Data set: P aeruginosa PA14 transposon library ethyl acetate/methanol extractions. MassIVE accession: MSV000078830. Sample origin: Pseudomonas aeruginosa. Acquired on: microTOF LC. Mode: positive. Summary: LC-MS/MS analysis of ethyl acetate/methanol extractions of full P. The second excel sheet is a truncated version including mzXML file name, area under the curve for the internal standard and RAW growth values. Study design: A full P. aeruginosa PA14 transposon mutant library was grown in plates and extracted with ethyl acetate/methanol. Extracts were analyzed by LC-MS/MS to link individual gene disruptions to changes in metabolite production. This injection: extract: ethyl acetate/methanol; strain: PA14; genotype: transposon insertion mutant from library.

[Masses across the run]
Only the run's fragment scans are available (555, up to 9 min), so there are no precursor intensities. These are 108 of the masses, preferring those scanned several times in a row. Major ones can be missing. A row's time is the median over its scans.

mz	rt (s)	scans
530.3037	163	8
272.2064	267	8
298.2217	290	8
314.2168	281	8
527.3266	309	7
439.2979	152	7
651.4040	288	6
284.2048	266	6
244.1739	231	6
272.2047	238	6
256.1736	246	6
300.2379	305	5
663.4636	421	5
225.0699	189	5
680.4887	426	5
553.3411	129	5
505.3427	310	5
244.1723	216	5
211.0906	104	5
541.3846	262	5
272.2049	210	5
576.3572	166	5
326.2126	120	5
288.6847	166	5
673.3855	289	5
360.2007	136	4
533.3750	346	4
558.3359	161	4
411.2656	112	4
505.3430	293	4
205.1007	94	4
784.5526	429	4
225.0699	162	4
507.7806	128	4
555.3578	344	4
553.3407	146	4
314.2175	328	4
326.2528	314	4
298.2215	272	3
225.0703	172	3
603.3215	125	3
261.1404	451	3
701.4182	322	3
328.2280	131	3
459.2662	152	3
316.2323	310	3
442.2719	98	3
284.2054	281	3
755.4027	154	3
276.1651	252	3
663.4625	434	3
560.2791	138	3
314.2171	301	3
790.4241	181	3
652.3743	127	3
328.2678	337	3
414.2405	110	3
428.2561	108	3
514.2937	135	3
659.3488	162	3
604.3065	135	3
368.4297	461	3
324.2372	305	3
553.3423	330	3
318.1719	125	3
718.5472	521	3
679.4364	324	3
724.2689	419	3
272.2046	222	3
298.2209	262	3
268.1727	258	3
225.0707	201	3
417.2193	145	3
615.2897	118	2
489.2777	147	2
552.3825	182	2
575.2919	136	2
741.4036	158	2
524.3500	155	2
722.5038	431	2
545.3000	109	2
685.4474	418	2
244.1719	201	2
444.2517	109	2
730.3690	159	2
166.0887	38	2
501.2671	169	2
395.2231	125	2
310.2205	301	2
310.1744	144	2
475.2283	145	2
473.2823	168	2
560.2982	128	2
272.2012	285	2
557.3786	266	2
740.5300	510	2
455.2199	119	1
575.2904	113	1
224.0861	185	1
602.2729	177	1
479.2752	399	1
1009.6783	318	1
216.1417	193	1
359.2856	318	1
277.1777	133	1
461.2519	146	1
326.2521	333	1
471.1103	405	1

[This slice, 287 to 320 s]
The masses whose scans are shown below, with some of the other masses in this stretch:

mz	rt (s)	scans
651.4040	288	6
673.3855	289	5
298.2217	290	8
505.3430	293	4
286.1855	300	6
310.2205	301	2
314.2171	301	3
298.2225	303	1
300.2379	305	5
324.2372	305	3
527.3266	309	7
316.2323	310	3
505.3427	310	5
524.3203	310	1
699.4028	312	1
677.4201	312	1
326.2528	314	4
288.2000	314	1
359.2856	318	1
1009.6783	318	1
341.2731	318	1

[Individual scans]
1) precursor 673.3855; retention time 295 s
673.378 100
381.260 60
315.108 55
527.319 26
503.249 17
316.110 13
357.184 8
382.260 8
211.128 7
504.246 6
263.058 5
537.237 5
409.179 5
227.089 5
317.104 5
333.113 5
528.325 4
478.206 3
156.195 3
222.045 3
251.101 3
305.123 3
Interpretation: Tentatively Rha-Rha-C10-C10, CCCCCCCC(CC(=O)O)OC(=O)CC(CCCCCCC)OC1OC(C)C(O)C(O)C1OC1OC(C)C(O)C(O)C1O or a related isomer (C32H58O13, [M+Na]+). (p = 0.63). Class: Fatty Acyls.
Assigned peaks: m/z 211.128 C10H20NaO3+; m/z 409.179 C19H30NaO8+; m/z 527.319 C26H48NaO9+; m/z 673.378 precursor

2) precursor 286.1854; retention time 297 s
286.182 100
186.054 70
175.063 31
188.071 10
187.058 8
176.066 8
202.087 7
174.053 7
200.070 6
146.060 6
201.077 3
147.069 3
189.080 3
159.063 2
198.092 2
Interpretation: Likely calcium adduct ion: CaC15H29NNa+. (p = 0.79)

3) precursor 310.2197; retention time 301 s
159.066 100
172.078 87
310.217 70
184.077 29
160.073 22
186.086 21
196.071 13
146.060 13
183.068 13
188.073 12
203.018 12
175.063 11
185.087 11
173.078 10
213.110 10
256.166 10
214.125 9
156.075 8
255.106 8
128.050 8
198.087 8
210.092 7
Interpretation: Ion formula probably C21H28NO+. A better scan would help confirm this. Some main peaks are unassigned, so the spectrum may be mixed.

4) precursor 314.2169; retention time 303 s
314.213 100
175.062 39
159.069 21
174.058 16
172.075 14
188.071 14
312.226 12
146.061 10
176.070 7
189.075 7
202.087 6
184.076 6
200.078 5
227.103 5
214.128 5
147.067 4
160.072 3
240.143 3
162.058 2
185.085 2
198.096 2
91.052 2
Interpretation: Ion formula probably C20H28NO2+. (p = 0.74).
Assigned peaks: m/z 91.052 C7H7+; m/z 146.061 C9H8NO+; m/z 172.075 C11H10NO+; m/z 176.070 C10H10NO2+; m/z 184.076 C12H10NO+; m/z 188.071 C11H10NO2+; m/z 202.087 C12H12NO2+; m/z 314.213 precursor
Chance of each structure for C20H27NO2 [M+H]+: 0.07 1-hydroxy-2-[(Z)-undec-4-enyl]quinolin-4-one, CCCCCCC=CCCCc1cc(=O)c2ccccc2n1O; 0.05 1-methoxy-3-methyl-2-[(E)-non-2-enyl]quinolin-4-one, CCCCCCC=CCc1c(C)c(=O)c2ccccc2n1OC; 0.88 none of these

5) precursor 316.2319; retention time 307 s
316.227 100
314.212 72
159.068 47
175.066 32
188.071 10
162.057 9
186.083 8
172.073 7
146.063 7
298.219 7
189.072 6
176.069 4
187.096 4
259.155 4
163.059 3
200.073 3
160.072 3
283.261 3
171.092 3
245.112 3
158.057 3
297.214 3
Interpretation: Ion formula probably C20H30NO2+.

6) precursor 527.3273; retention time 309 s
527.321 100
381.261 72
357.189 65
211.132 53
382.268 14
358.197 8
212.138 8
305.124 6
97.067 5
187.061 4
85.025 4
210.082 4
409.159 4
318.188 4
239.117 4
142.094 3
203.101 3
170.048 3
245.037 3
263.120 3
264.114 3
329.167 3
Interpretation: Likely Rha-C10-C10, CCCCCCCC(CC(=O)O)OC(=O)CC(CCCCCCC)OC1OC(C)C(O)C(O)C1O or a close isomer (C26H48O9, [M+Na]+). (p = 0.77). Class: Fatty Acyls.
Assigned peaks: m/z 85.025 C2H6NaO2+; m/z 187.061 C8H11O5+; m/z 381.261 C20H38NaO5+; m/z 527.321 precursor

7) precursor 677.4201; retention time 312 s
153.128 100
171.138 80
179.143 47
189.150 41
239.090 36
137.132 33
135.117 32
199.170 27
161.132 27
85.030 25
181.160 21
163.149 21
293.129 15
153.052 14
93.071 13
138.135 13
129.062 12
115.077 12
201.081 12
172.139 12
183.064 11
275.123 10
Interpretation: Ion formula probably C34H61O13+. A better scan would help confirm this. (p = 0.70).
Assigned peaks: m/z 85.030 C4H5O2+; m/z 93.071 C7H9+; m/z 135.117 C10H15+; m/z 137.132 C10H17+; m/z 153.128 C10H17O+; m/z 161.132 C12H17+; m/z 163.149 C12H19+; m/z 171.138 C10H19O2+; m/z 179.143 C12H19O+; m/z 181.160 C12H21O+; m/z 183.064 C9H11O4+; m/z 189.150 C10H21O3+; m/z 199.170 C12H23O2+; m/z 239.090 C12H15O5+
Chance of each structure for C34H60O13 [M+H]+: 0.18 CCCCCC=CCCC(CC(=O)OC(CCCCCCC)CC(=O)O)OC1OC(C)C(O)C(O)C1OC1OC(C)C(O)C(O)C1O; 0.11 CCCCCCC=CCC(CC(=O)O)OC(=O)CC(CCCCCCC)OC1OC(C)C(O)C(O)C1OC1OC(C)C(O)C(O)C1O; 0.71 none of these

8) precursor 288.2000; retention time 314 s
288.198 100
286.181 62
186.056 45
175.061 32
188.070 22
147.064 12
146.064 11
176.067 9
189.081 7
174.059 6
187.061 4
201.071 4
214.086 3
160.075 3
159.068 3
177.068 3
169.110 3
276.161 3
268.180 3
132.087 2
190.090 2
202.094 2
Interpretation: The ion is C18H26NO2+.

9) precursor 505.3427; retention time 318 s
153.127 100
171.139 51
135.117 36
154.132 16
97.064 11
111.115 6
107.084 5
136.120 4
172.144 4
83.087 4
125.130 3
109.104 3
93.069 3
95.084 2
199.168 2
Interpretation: Elutes with scan 6, and together they fit one molecule, C26H48O9, as [M+Na]+ there and [M+H]+ here. Likely Rha-C10-C10, CCCCCCCC(CC(=O)O)OC(=O)CC(CCCCCCC)OC1OC(C)C(O)C(O)C1O or a close isomer (C26H48O9, [M+H]+). (p = 0.80). Class: Fatty Acyls.
Assigned peaks: m/z 97.064 C6H9O+; m/z 107.084 C8H11+; m/z 111.115 C8H15+; m/z 135.117 C10H15+; m/z 153.127 C10H17O+; m/z 171.139 C10H19O2+

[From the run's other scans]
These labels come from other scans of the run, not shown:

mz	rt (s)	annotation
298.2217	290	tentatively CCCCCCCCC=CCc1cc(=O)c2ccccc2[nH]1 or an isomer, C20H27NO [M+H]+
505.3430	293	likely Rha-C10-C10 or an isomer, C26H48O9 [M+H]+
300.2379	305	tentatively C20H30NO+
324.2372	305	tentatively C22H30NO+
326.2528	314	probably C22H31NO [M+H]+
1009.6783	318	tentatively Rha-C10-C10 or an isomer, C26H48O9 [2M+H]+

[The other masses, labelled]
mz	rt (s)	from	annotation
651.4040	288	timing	probably [M+H]+ of the molecule that gives 673.3855 (tentatively Rha-Rha-C10-C10 or an isomer)
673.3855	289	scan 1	tentatively Rha-Rha-C10-C10 or an isomer, C32H58O13 [M+Na]+
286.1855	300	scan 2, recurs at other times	probably a calcium adduct ion (perhaps background, or a peak's tail)
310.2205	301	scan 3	tentatively C21H28NO+ (the spectrum may be mixed)
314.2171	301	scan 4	tentatively C20H28NO2+
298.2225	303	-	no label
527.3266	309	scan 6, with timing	probably [M+Na]+ of the molecule that gives 505.3427 (likely Rha-C10-C10 or an isomer)
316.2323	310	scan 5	tentatively C20H30NO2+
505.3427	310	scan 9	likely Rha-C10-C10 or an isomer, C26H48O9 [M+H]+
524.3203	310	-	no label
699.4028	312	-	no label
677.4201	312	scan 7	tentatively C34H61O13+
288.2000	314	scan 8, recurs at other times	probably C18H26NO2+ (perhaps background, or a peak's tail)
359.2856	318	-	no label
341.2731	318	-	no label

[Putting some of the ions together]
- At 289 s, 2 masses probably come from one molecule, tentatively Rha-Rha-C10-C10 or an isomer (C32H58O13): 673.3855 [M+Na]+ and 651.4040 [M+H]+.
- At 310 s, 2 masses probably come from one molecule, likely Rha-C10-C10 or an isomer (C26H48O9): 505.3427 [M+H]+ and 527.3266 [M+Na]+.